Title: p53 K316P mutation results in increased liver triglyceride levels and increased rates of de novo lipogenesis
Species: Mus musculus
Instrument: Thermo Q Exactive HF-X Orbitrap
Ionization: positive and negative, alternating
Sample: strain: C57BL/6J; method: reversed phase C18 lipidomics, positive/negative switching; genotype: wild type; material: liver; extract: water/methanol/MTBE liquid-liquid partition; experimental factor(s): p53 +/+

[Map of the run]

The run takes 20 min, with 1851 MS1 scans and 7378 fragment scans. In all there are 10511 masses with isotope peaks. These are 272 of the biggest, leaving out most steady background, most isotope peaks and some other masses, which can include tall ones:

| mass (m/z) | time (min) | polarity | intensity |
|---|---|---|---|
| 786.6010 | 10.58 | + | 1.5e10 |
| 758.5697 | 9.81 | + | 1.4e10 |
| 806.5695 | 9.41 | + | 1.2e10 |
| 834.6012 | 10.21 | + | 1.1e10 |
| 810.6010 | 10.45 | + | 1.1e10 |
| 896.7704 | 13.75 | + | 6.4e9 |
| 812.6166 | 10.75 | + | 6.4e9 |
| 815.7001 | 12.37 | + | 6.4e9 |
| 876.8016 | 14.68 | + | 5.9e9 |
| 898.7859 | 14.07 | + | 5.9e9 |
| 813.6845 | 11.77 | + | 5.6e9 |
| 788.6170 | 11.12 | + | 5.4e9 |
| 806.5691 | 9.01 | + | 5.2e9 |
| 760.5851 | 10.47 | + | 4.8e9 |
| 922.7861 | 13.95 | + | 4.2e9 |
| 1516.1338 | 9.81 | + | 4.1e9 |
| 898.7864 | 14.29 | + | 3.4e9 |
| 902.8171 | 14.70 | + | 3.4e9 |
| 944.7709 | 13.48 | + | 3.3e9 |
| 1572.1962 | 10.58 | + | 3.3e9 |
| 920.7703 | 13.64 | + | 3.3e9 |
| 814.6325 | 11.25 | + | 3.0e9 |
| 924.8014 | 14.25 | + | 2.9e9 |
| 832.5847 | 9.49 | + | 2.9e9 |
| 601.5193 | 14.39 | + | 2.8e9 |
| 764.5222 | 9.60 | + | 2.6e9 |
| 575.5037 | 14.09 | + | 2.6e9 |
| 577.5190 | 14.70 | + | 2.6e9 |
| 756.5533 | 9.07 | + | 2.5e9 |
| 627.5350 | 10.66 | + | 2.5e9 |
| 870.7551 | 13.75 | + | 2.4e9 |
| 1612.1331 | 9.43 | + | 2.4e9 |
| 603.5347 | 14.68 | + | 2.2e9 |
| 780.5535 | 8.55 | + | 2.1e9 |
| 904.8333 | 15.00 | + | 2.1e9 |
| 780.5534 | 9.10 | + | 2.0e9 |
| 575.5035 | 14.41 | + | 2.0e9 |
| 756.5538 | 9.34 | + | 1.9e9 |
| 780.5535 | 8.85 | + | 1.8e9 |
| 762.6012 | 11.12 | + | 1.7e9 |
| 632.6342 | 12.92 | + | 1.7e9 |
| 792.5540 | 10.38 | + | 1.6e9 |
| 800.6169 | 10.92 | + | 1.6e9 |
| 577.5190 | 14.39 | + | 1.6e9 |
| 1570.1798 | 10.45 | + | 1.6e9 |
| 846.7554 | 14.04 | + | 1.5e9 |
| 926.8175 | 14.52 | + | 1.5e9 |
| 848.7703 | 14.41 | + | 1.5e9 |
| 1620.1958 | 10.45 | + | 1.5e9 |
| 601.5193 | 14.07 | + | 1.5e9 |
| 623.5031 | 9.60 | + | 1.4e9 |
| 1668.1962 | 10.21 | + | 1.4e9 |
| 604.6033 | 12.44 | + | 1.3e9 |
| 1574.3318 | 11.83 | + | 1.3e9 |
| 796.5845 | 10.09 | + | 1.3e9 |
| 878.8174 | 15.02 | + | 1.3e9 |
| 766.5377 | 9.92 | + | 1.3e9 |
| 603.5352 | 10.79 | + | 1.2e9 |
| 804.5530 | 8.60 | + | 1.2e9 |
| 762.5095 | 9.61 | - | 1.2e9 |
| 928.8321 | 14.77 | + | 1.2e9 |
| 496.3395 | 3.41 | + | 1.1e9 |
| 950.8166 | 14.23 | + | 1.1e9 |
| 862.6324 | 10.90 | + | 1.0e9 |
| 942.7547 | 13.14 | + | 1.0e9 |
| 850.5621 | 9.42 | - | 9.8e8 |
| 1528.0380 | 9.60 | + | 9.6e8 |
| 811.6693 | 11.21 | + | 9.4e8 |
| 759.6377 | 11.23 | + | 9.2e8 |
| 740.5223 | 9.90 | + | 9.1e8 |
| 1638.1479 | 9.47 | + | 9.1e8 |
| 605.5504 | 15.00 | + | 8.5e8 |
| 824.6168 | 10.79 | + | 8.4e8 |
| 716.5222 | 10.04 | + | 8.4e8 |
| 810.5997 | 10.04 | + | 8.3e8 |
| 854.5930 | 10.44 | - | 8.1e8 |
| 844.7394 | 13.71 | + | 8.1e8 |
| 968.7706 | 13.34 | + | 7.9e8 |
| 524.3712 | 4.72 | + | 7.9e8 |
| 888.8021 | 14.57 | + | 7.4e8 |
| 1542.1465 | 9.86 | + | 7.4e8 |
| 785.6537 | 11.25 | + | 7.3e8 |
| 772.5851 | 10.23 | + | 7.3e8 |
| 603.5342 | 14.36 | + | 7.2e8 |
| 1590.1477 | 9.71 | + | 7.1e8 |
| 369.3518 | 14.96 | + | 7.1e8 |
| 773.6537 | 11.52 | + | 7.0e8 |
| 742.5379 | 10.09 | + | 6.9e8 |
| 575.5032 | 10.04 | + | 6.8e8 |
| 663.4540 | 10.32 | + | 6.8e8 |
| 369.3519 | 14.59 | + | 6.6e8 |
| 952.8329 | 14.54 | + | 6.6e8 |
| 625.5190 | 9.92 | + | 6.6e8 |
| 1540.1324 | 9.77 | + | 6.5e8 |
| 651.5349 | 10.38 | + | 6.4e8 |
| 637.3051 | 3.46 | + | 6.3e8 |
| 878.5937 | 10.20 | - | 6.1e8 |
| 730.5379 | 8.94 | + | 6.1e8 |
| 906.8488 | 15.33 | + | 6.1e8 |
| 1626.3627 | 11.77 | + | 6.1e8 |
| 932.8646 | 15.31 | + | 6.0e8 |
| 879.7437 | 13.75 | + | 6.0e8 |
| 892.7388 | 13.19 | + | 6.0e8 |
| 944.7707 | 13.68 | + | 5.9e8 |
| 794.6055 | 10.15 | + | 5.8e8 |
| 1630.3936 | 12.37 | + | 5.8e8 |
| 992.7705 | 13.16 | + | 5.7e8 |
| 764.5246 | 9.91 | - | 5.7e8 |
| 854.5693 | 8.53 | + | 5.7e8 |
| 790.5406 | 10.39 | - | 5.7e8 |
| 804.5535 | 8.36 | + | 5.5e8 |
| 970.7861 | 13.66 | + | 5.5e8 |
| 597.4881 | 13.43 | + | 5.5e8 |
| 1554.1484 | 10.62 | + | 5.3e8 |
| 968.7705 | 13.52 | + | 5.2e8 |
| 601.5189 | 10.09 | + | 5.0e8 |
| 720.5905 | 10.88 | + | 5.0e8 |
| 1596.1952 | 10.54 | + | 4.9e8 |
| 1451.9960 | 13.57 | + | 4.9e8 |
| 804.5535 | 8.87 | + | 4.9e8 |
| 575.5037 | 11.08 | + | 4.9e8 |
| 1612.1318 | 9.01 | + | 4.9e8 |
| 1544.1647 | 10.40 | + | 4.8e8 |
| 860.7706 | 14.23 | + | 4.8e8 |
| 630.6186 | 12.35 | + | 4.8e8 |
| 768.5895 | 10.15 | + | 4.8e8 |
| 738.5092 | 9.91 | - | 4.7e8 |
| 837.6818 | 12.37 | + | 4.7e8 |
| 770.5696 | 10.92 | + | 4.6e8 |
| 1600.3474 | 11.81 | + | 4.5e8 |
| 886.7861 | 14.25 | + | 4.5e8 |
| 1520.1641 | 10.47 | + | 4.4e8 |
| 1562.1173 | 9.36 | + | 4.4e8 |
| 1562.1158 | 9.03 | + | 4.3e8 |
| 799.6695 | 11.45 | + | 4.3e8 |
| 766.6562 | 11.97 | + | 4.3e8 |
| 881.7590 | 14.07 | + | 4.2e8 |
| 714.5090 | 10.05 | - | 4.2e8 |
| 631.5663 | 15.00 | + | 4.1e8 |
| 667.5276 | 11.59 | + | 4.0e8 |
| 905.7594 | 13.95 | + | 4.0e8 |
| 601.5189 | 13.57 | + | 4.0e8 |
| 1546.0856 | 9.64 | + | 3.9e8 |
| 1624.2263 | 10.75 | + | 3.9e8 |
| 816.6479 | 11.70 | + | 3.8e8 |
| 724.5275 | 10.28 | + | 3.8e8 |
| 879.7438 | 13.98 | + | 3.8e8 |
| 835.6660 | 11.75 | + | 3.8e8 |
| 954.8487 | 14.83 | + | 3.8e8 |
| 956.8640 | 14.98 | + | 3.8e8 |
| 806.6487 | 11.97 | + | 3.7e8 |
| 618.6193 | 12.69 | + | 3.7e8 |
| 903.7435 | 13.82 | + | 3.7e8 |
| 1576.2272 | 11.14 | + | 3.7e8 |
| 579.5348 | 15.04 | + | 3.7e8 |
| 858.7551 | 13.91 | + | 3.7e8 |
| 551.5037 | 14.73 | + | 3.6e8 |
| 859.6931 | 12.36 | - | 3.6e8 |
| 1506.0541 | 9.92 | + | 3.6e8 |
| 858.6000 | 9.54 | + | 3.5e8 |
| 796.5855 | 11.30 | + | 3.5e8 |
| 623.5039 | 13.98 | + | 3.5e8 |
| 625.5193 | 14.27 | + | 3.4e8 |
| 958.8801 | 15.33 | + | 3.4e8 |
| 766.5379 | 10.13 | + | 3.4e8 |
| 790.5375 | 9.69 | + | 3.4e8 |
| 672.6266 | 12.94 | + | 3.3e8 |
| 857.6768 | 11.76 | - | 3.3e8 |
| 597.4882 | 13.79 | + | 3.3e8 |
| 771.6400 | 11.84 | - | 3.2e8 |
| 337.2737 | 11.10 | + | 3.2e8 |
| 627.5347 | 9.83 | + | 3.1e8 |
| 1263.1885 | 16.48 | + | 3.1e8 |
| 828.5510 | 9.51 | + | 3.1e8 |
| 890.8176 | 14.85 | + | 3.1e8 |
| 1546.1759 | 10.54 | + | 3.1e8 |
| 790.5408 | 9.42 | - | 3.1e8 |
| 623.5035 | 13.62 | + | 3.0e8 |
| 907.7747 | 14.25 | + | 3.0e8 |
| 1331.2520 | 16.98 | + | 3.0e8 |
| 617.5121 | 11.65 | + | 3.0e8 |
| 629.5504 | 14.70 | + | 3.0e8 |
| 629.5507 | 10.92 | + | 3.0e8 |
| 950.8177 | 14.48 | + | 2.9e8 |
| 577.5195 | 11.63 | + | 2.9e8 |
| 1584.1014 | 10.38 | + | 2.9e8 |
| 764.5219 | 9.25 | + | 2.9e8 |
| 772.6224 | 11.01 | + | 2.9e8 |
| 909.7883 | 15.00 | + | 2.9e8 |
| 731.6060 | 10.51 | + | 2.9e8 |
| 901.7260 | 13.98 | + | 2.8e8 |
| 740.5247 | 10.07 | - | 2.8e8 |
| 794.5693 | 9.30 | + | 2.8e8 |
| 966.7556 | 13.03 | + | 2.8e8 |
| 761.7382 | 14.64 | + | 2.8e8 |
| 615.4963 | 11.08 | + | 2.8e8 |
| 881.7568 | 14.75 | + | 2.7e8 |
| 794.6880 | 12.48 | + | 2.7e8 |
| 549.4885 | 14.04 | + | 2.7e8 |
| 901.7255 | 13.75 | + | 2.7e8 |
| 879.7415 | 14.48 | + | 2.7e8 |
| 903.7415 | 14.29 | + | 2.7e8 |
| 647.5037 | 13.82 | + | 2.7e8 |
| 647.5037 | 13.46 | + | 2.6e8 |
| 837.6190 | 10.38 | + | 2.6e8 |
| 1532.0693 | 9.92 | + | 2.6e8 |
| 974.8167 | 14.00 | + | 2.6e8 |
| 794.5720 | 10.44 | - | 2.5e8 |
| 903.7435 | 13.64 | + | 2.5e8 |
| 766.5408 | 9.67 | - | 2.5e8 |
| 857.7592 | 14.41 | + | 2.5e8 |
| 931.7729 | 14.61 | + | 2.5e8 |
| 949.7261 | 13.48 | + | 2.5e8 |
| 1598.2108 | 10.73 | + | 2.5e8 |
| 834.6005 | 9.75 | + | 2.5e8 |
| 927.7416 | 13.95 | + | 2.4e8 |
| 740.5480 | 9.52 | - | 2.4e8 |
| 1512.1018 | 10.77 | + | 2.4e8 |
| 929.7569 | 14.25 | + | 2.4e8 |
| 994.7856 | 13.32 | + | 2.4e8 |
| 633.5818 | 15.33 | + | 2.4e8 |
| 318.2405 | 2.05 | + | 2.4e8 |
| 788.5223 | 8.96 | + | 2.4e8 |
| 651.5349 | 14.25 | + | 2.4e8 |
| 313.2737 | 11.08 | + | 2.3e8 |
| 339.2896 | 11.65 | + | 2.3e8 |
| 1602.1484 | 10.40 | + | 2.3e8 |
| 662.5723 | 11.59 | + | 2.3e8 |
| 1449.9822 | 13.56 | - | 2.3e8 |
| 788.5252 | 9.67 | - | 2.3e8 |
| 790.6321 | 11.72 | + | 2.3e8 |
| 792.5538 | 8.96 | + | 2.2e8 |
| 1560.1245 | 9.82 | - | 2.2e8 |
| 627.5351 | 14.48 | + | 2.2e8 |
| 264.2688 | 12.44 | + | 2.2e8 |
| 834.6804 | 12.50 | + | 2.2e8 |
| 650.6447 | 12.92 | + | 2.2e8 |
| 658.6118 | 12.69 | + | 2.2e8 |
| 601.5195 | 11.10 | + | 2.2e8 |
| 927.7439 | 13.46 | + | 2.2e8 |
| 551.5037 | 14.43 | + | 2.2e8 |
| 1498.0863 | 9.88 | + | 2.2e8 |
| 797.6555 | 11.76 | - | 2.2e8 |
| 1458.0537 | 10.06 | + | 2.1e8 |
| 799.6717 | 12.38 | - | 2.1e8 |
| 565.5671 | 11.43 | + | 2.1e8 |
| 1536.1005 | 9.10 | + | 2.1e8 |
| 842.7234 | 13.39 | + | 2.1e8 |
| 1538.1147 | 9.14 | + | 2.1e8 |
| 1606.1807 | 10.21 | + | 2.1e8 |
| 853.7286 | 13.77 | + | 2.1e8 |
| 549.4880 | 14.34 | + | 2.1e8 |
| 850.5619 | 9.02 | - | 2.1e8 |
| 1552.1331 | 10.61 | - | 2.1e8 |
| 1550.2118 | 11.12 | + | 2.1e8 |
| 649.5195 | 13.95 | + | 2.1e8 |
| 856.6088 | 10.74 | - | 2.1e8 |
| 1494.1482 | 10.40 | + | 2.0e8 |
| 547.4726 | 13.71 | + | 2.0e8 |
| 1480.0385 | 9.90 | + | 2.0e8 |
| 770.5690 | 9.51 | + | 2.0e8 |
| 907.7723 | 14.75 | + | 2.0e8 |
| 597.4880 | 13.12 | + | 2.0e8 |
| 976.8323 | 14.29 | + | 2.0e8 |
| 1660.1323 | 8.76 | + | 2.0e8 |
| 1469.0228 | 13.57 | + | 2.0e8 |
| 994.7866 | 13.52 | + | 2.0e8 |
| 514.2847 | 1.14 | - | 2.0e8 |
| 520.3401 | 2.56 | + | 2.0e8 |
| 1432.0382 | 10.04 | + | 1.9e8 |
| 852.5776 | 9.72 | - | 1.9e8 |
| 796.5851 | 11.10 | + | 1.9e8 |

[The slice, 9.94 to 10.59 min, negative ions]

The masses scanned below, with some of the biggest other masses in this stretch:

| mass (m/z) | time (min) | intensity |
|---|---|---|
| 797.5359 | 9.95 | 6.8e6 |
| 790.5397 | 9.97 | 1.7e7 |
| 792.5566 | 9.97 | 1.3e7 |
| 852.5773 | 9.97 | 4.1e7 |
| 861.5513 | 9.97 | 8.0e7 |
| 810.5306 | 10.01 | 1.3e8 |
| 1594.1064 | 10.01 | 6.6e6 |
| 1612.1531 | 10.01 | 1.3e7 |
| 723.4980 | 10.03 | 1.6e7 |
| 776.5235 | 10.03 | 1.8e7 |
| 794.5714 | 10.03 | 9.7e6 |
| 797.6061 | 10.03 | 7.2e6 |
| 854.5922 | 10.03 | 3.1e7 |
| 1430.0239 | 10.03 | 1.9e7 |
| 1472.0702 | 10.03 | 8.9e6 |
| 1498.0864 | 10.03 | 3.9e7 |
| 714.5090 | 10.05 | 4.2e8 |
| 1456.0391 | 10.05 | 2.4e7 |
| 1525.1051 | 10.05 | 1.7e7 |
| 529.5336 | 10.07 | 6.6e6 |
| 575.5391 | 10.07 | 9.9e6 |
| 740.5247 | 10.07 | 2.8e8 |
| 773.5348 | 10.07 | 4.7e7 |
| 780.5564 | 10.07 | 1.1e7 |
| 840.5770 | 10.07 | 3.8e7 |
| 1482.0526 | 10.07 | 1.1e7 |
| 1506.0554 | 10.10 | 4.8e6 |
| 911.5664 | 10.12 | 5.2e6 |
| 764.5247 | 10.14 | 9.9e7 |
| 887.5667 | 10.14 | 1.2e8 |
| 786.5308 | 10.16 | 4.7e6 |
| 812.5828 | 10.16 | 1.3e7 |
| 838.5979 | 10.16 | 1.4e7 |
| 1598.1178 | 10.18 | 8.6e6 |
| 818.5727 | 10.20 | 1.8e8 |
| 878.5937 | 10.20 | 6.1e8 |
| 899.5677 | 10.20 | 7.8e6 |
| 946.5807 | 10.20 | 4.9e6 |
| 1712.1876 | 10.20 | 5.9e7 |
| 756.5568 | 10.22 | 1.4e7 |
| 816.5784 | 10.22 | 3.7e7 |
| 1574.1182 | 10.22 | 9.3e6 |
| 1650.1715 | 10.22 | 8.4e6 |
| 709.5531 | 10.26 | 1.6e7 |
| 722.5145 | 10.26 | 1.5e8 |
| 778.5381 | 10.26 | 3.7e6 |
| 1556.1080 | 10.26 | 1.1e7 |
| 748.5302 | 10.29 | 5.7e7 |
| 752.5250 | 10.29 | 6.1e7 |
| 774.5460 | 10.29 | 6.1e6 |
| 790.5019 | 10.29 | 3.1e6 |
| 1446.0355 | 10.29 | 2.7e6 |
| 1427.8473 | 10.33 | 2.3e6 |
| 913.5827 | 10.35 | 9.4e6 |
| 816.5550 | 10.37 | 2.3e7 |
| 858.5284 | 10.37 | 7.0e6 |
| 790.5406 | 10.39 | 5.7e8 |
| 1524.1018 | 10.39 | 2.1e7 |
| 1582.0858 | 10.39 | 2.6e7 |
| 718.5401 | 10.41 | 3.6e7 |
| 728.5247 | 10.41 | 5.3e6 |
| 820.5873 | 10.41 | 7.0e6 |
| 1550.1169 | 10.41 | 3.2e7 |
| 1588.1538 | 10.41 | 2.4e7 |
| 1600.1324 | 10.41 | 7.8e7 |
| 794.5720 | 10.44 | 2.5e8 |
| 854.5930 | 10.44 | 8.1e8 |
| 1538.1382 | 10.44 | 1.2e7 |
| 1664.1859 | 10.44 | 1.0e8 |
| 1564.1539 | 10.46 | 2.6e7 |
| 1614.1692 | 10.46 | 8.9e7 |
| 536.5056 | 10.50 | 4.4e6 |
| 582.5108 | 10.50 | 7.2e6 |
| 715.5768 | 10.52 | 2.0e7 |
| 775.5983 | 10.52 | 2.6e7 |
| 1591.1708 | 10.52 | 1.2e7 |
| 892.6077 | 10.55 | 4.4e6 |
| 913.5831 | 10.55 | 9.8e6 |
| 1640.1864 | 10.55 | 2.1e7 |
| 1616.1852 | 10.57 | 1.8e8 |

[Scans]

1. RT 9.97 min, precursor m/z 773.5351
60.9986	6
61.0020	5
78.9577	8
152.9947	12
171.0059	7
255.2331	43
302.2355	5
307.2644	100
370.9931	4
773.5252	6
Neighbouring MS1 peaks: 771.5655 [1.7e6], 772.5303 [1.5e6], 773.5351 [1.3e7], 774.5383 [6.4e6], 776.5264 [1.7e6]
C42H78O10P-; most likely C42H79O10P as [M-H]-. No structure assigned. Confidence 0.73. Class: Glycerophospholipids. A better scan would help confirm this.
Annotated peaks:
  m/z 255.2331 C16H31O2-
  m/z 307.2644 C20H35O2-

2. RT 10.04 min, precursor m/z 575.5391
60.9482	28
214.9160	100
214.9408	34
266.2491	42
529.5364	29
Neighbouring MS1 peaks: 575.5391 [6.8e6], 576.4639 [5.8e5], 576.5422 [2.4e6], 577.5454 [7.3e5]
Likely inorganic or metal-containing ion. Confidence 0.65.

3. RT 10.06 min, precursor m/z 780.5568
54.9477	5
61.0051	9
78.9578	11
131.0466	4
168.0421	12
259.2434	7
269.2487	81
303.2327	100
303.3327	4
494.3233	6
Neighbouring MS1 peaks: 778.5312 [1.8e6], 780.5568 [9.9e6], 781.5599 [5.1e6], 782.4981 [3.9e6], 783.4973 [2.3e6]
C44H79NO8P-; most likely C44H80NO8P as [M-H]-. No structure assigned. Confidence 0.79. Class: Glycerophospholipids.
Chance of each structure for C44H80NO8P [M-H]-:
  CCCCCC=CCC=CCC=CCC=CCCCC(=O)OC(COC(=O)CCCCCCCCCCCCCCCC)COP(=O)(O)OCCN(C)C (in silico) 12%
  CCCCCC=CCC=CCC=CCC=CCCCC(=O)OCC(COP(=O)(O)OCCN(C)C)OC(=O)CCCCCCCCCCCCCCCC (in silico) 4%
  other 84%
Annotated peaks:
  m/z 259.2434 C19H31-
  m/z 269.2487 C17H33O2-
  m/z 303.2327 C20H31O2-

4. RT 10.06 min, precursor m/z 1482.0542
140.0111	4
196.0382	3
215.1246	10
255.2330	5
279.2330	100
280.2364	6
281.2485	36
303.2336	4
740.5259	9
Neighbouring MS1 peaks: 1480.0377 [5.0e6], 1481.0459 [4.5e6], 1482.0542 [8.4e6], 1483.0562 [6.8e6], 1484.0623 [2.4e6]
Lipid PE 36:3 (C41H76NO8P, [2M-H]-); chains and positions are not fixed. Another ion of the same compound would help confirm this. Confidence 0.93.
Annotated peaks:
  m/z 255.2330 C16H31O2-
  m/z 279.2330 C18H31O2-
  m/z 281.2485 C18H33O2-

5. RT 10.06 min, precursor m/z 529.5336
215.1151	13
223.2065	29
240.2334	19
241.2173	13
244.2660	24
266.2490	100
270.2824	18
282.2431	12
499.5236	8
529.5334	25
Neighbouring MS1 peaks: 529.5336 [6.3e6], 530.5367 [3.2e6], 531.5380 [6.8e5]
Ranked ion formulas (unconfirmed): C32H69N2O3- 0.22.

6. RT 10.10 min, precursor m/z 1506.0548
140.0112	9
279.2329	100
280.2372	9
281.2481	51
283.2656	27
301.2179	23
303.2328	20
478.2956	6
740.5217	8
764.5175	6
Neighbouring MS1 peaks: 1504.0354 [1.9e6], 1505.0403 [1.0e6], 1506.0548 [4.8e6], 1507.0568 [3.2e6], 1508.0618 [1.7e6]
Ion formula probably C84H151N2O16P2-. Confidence 0.88. Class: Glycerophospholipids. Another ion of the same compound would help confirm this.
Annotated peaks:
  m/z 279.2329 C18H31O2-
  m/z 283.2656 C18H35O2-
  m/z 303.2328 C20H31O2-
  m/z 478.2956 C23H45NO7P-

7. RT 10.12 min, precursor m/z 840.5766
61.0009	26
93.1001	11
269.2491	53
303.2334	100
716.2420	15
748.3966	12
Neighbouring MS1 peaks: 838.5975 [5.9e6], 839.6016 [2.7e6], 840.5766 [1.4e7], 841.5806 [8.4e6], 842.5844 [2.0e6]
The ion is C46H83NO10P-. Confidence 0.99. Class: Glycerophospholipids.
Annotated peaks:
  m/z 269.2491 C17H33O2-
  m/z 303.2334 C20H31O2-

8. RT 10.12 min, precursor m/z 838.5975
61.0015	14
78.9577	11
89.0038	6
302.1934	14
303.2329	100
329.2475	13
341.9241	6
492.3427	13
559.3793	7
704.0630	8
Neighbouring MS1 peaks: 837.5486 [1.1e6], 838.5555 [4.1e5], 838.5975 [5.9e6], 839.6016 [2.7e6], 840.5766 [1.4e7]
Ion formula probably C47H85NO9P-. Confidence 0.77. Class: Glycerophospholipids.
Annotated peaks:
  m/z 302.1934 C22H24N-
  m/z 303.2329 C20H31O2-
  m/z 559.3793 C30H56O7P-

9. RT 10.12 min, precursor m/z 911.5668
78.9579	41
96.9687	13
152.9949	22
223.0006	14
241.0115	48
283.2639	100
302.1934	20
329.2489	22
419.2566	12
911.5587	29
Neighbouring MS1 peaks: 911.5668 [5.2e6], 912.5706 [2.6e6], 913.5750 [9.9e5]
Fragments are those of a phosphatidylinositol. Mass fits PI 18:0_22:5, C49H85O13P, as [M-H]-. Double-bond positions are not determined.
Annotated peaks:
  m/z 329.2489 C22H33O2-
  m/z 419.2566 C21H40O6P-
  m/z 911.5587 C49H84O13P- precursor

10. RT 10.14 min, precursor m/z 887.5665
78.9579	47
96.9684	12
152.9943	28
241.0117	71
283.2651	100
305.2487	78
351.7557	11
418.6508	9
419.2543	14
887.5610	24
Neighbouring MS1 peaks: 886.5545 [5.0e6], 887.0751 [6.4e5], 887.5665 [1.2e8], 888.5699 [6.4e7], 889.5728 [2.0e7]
phosphatidylinositol; PI 18:0_20:3; C47H85O13P; [M-H]-.
Annotated peaks:
  m/z 241.0117 C6H10O8P-
  m/z 283.2651 C18H35O2-
  m/z 305.2487 C20H33O2-
  m/z 887.5610 C47H84O13P- precursor

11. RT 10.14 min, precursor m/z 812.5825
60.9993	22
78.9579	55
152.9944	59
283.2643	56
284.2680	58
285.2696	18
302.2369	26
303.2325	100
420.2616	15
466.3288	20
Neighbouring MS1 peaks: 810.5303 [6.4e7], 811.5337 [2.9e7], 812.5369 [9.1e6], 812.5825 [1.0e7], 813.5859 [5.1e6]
Ion formula probably C45H83NO9P-. The call may need more than this one scan.

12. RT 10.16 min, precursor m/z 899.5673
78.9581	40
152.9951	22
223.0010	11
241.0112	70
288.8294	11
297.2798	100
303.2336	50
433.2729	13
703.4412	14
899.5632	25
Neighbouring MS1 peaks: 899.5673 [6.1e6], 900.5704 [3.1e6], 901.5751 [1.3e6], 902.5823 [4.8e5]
Lipid: PI 19:0_20:4 (C48H85O13P, [M-H]-).
Annotated peaks:
  m/z 297.2798 C19H37O2-
  m/z 303.2336 C20H31O2-
  m/z 433.2729 C22H42O6P-
  m/z 703.4412 C33H68O13P- (C15H16 lost)
  m/z 899.5632 C48H84O13P- precursor

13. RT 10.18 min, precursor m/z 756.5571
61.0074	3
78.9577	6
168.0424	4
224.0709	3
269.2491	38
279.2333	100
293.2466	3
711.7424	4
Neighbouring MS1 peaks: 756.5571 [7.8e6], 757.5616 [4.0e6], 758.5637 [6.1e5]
C42H79NO8P-; most likely C42H80NO8P as [M-H]-. No structure assigned. Confidence 0.96. Class: Glycerophospholipids.
Annotated peaks:
  m/z 269.2491 C17H33O2-
  m/z 279.2333 C18H31O2-

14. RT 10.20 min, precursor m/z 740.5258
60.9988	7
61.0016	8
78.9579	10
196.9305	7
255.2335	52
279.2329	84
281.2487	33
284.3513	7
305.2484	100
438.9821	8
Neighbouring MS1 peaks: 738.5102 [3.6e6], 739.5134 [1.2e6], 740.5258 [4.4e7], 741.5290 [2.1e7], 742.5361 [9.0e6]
C41H75NO8P-; most likely C41H76NO8P as [M-H]-. No structure assigned. Confidence 0.98. Class: Glycerophospholipids.
Annotated peaks:
  m/z 255.2335 C16H31O2-
  m/z 279.2329 C18H31O2-
  m/z 281.2487 C18H33O2-
  m/z 305.2484 C20H33O2-

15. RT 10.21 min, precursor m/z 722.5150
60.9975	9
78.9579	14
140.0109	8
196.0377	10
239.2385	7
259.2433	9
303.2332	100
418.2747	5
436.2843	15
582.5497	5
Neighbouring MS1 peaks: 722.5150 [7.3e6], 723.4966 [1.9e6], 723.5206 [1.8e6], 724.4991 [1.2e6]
C41H73NO7P-; most likely C41H74NO7P as [M-H]-. No structure assigned. Confidence 0.98. Class: Glycerophospholipids.
Annotated peaks:
  m/z 239.2385 C16H31O-
  m/z 259.2433 C19H31-
  m/z 303.2332 C20H31O2-
  m/z 418.2747 C21H41NO5P-
  m/z 436.2843 C21H43NO6P-

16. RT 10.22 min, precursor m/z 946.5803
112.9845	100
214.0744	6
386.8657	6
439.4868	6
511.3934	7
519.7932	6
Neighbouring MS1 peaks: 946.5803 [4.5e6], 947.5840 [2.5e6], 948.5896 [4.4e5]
Ion formula probably C50H86NNaO12P-. Another ion of the same compound would help confirm this.

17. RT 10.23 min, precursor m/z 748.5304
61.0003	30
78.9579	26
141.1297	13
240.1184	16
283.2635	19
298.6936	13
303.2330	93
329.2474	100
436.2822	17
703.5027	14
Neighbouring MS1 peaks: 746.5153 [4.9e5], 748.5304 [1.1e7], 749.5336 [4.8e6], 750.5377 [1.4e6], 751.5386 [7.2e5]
The ion is C43H75NO7P-. A better scan would help confirm this.

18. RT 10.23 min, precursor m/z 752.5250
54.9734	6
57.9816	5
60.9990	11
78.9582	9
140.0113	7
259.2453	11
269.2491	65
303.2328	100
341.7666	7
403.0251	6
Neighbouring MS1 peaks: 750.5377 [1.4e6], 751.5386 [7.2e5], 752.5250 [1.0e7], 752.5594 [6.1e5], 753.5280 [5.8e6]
Level 3: PE 17:0_20:4 | C42H76NO8P | [M-H]-.
Annotated peaks:
  m/z 259.2453 C19H31-
  m/z 269.2491 C17H33O2-
  m/z 303.2328 C20H31O2-

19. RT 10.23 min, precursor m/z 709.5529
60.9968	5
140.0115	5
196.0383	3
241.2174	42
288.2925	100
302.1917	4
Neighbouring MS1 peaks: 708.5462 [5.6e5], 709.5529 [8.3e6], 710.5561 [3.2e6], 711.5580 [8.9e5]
Ranked ion formulas (unconfirmed): C37H78N2O8P- 0.21.

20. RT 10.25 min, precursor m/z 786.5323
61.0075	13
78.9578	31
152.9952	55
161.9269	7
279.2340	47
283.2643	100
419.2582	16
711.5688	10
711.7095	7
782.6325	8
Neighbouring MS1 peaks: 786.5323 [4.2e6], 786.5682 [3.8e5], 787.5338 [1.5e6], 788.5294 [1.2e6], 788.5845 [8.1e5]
The ion is C42H77NO10P-. Confidence 0.94. Class: Glycerophospholipids. A better scan would help confirm this.
Annotated peaks:
  m/z 279.2340 C18H31O2-
  m/z 283.2643 C18H35O2-
  m/z 419.2582 C21H40O6P-

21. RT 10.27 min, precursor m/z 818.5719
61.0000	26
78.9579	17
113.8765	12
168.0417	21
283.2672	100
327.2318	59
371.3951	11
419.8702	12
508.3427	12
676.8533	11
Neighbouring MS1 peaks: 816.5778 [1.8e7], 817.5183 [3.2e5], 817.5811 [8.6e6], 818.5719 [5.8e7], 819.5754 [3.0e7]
Ion formula probably C47H81NO8P-. Another ion of the same compound would help confirm this. Much of the strong signal is not assigned to this ion.

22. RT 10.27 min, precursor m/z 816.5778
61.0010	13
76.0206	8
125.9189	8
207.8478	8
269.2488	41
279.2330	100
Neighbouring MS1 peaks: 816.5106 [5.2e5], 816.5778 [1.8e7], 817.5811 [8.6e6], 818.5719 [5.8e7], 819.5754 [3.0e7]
Tentatively the lipid PC 34:2 (C42H80NO8P, [M+CH3COO]-). Another ion of the same compound would help confirm this. Confidence 0.70.
Annotated peaks:
  m/z 269.2488 C17H33O2-
  m/z 279.2330 C18H31O2-

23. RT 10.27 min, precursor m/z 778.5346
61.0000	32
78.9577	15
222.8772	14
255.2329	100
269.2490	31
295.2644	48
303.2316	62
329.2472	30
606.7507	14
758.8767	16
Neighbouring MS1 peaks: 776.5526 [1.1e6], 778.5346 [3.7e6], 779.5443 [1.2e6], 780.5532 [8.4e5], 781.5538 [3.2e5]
Probably PC 34:2, C42H80NO8P, as [M+Na-2H]-. Another ion of the same compound would help confirm this. Confidence 0.88.
Annotated peaks:
  m/z 255.2329 C16H31O2-
  m/z 269.2490 C17H33O2-
  m/z 295.2644 C19H35O2-
  m/z 303.2316 C18H32NaO2-
  m/z 329.2472 C20H34NaO2-

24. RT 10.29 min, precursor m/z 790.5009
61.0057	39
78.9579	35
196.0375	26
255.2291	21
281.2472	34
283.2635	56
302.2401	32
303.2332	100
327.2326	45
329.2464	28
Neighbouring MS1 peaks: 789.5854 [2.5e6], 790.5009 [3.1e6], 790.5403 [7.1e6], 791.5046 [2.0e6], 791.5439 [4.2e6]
Elutes with scan 15, and the two masses fit one molecule, C41H74NO7P, as [M-H]- there and [M-H+HCOONa]- here. Probably PE O-36:5, C41H74NO7P, as [M-H+HCOONa]-. Another ion of the same compound would help confirm this. Confidence 0.86. The spectrum may be mixed.
Annotated peaks:
  m/z 196.0375 C9H8O5-•
  m/z 281.2472 C16H34NaO2-
  m/z 303.2332 C20H31O2-
  m/z 329.2464 C20H34NaO2-

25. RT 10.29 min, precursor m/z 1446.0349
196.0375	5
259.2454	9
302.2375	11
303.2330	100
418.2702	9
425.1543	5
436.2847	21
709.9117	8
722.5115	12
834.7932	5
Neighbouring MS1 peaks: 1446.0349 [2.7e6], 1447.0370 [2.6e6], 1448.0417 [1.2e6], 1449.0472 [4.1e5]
Appears at about the same time as scan 24, and together they fit one molecule, C41H74NO7P, as [M-H+HCOONa]- there and [2M-H]- here. Lipid PE O-36:5 (C41H74NO7P, [2M-H]-); chains and positions are not fixed. Another ion of the same compound would help confirm this. Confidence 0.91.
Annotated peaks:
  m/z 302.2375 C19H30N2O-•
  m/z 303.2330 C20H31O2-
  m/z 436.2847 C21H43NO6P-

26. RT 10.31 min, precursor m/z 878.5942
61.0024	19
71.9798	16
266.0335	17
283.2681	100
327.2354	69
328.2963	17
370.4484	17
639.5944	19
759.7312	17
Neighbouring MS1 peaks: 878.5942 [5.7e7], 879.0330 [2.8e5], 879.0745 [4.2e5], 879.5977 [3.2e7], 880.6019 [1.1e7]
Ion formula probably C49H85NO10P-. Much of the strong signal is not assigned to this ion.

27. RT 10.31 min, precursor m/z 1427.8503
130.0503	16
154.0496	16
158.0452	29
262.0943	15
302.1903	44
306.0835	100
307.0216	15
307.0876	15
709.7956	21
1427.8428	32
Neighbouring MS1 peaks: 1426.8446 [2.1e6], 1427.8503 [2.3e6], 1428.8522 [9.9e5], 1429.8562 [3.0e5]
C69H124N3O27-; most likely C69H125N3O27 as [M-H]-. No structure assigned. Confidence 0.83. Class: Sphingolipids. What was isolated is the M+1 isotope of that ion.

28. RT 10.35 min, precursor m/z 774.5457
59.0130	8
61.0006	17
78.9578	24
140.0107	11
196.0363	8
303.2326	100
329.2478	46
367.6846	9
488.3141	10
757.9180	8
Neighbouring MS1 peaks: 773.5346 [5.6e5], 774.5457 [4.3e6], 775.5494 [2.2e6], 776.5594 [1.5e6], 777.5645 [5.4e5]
Lipid PE O-40:7 (C45H78NO7P, [M-H]-); chains and positions are not fixed. Confidence 0.90.
Annotated peaks:
  m/z 303.2326 C20H31O2-
  m/z 488.3141 C25H47NO6P-

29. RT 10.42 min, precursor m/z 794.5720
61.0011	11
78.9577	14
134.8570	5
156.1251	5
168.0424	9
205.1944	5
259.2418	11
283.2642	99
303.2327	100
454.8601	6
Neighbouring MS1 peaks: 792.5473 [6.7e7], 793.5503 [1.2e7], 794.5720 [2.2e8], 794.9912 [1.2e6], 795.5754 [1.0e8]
The ion is C45H81NO8P-. Another ion of the same compound would help confirm this. Confidence 0.92.
Annotated peaks:
  m/z 283.2642 C18H35O2-
  m/z 303.2327 C20H31O2-

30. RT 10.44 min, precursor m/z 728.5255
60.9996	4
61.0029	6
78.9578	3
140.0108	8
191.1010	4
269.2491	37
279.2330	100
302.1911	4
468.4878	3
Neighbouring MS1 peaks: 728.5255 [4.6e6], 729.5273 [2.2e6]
Lipid: PE 17:0_18:2 (C40H76NO8P, [M-H]-).
Annotated peaks:
  m/z 269.2491 C17H33O2-
  m/z 279.2330 C18H31O2-

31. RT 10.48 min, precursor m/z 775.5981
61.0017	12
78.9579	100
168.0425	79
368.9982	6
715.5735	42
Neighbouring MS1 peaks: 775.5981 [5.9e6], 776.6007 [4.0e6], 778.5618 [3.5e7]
Level 3: SM 36:1;O2 | C41H83N2O6P | [M+HCOO]-.
Annotated peaks:
  m/z 168.0425 C8H8O4-•

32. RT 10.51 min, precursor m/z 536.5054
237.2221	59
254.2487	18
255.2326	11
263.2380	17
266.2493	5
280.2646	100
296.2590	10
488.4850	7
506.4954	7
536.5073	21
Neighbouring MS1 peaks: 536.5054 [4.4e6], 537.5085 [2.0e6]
[M-H]- of Cer 34:1;O2, C34H67NO3; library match, given at the level the spectrum supports. (ceramide).
Annotated peaks:
  m/z 237.2221 C16H29O-
  m/z 254.2487 C16H32NO-
  m/z 263.2380 C18H31O-
  m/z 280.2646 C18H34NO-
  m/z 488.4850 C33H62NO- (CH4O2 lost)
  m/z 506.4954 C33H64NO2- (CH2O lost)
  m/z 536.5073 C34H66NO3- precursor

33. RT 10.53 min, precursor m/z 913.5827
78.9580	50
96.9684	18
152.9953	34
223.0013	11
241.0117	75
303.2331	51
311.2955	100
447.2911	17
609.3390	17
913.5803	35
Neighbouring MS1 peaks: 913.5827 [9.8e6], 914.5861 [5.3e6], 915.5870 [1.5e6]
[M-H]- of PI 20:0_20:4, C49H87O13P (rule-based lipid annotation). Double-bond positions are not determined.
Annotated peaks:
  m/z 223.0013 C6H8O7P-
  m/z 241.0117 C6H10O8P-
  m/z 303.2331 C20H31O2-
  m/z 311.2955 C20H39O2-
  m/z 913.5803 C49H86O13P- precursor

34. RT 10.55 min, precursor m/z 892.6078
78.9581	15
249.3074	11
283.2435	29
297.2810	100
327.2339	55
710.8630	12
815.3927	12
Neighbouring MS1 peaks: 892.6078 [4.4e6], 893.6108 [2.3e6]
Ion formula probably C50H87NO10P-.
Annotated peaks:
  m/z 283.2435 C21H31-
  m/z 297.2810 C19H37O2-
  m/z 327.2339 C22H31O2-

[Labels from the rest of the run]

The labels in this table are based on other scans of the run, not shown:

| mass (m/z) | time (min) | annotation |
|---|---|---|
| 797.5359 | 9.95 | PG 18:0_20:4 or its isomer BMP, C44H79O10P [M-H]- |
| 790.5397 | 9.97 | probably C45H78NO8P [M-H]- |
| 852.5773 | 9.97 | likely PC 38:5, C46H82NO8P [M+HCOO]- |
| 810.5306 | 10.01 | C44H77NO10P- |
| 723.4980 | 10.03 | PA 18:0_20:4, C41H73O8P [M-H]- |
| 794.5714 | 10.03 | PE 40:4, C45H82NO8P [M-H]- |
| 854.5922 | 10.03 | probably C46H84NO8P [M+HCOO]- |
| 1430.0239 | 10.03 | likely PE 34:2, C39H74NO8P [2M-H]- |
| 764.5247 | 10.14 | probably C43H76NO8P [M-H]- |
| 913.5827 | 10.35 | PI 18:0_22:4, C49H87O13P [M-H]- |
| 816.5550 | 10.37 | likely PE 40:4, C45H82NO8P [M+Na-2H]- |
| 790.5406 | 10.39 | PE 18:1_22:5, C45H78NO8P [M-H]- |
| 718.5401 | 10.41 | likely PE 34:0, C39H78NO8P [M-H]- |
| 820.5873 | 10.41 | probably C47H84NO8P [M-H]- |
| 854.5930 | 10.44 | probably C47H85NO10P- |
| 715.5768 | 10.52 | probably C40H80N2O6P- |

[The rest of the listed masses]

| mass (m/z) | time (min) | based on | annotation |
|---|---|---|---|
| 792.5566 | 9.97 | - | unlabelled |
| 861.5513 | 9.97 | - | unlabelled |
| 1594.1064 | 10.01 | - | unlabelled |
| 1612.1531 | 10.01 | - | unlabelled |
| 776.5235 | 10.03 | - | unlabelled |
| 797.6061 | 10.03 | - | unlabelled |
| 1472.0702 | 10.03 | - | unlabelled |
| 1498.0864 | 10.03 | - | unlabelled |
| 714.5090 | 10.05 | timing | probably [M-H]- of the molecule that gives 1430.0239 (likely PE 34:2) |
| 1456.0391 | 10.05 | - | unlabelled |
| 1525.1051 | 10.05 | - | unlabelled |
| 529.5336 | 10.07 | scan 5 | unlabelled |
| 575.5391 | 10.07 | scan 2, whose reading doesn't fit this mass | unlabelled |
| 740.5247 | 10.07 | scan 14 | probably C41H76NO8P [M-H]- |
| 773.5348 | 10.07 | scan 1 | probably C42H79O10P [M-H]- |
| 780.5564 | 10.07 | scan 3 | probably C44H80NO8P [M-H]- |
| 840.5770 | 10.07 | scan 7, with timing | probably [M+HCOO]- of the molecule that gives 794.5714 (PE 40:4) |
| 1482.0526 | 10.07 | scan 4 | likely PE 36:3, C41H76NO8P [2M-H]- |
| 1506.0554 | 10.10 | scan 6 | tentatively C84H151N2O16P2- |
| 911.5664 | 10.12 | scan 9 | PI 18:0_22:5, C49H85O13P [M-H]- |
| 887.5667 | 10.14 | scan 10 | PI 18:0_20:3, C47H85O13P [M-H]- |
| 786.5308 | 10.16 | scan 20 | probably C42H77NO10P- |
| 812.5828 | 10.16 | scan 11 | tentatively C45H83NO9P- |
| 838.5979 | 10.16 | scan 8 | tentatively C47H85NO9P- |
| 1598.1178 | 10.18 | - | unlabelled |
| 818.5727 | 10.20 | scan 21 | tentatively C47H81NO8P- (the spectrum may be mixed) |
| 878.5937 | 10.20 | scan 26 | tentatively C49H85NO10P- (the spectrum may be mixed) |
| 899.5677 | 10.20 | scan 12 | PI 19:0_20:4, C48H85O13P [M-H]- |
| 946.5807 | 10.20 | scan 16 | tentatively C50H86NNaO12P- |
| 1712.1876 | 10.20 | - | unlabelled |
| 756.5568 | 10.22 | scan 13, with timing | probably [M-H]- of the molecule that gives 816.5784 (tentatively PC 34:2) |
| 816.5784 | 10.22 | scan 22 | tentatively PC 34:2, C42H80NO8P [M+CH3COO]- |
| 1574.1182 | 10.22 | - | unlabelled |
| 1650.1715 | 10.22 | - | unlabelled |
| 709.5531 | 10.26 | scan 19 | unlabelled |
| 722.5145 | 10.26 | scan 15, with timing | probably [M-H]- of the molecule that gives 790.5019 (likely PE O-36:5) |
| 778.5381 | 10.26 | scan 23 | likely PC 34:2, C42H80NO8P [M+Na-2H]- |
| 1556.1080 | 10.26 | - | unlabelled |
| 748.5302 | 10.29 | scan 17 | probably C43H75NO7P- |
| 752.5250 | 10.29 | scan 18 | PE 17:0_20:4, C42H76NO8P [M-H]- |
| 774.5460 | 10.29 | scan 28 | PE O-40:7, C45H78NO7P [M-H]- |
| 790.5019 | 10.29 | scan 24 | likely PE O-36:5, C41H74NO7P [M-H+HCOONa]- (the spectrum may be mixed) |
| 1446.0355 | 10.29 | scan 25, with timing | probably [2M-H]- of the molecule that gives 790.5019 (likely PE O-36:5) |
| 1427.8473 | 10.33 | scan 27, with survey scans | probably an isotope peak of 1426.8441 |
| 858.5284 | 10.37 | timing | probably [M-H+HCOONa]- of the molecule that gives 790.5406 (PE 18:1_22:5) |
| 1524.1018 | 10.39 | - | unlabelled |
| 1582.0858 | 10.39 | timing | probably [2M-H]- of the molecule that gives 790.5406 (PE 18:1_22:5) |
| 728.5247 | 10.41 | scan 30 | PE 17:0_18:2, C40H76NO8P [M-H]- |
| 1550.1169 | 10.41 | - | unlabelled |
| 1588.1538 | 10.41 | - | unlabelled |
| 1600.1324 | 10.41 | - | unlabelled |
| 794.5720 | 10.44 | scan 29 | probably C45H81NO8P- |
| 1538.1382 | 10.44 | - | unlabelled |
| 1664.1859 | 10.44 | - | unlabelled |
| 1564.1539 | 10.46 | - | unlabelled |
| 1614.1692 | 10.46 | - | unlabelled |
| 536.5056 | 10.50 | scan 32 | putatively Cer 34:1;O2, C34H67NO3 [M-H]- |
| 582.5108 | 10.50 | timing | probably [M+HCOO]- of the molecule that gives 536.5056 (putatively Cer 34:1;O2) |
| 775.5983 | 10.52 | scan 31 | SM 36:1;O2, C41H83N2O6P [M+HCOO]- |
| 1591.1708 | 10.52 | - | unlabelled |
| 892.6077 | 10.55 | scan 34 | tentatively C50H87NO10P- |
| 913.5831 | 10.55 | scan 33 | PI 20:0_20:4, C49H87O13P [M-H]- |
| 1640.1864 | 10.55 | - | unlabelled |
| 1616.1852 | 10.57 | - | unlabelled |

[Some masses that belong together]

- At 10.03 min, 2 masses probably come from one molecule, PE 40:4 (C45H82NO8P): 794.5714 [M-H]- and 840.5770 [M+HCOO]-.
- At 10.03 min, 2 masses probably come from one molecule, likely PE 34:2 (C39H74NO8P): 1430.0239 [2M-H]- and 714.5090 [M-H]-.
- At 10.22 min, 2 masses probably come from one molecule, tentatively PC 34:2 (C42H80NO8P): 816.5784 [M+CH3COO]- and 756.5568 [M-H]-.
- At 10.29 min, 3 masses probably come from one molecule, likely PE O-36:5 (C41H74NO7P): 790.5019 [M-H+HCOONa]-, 722.5145 [M-H]- and 1446.0355 [2M-H]-.
- At 10.39 min, 3 masses probably come from one molecule, PE 18:1_22:5 (C45H78NO8P): 790.5406 [M-H]-, 858.5284 [M-H+HCOONa]- and 1582.0858 [2M-H]-.
- At 10.50 min, 2 masses probably come from one molecule, putatively Cer 34:1;O2 (C34H67NO3): 536.5056 [M-H]- and 582.5108 [M+HCOO]-.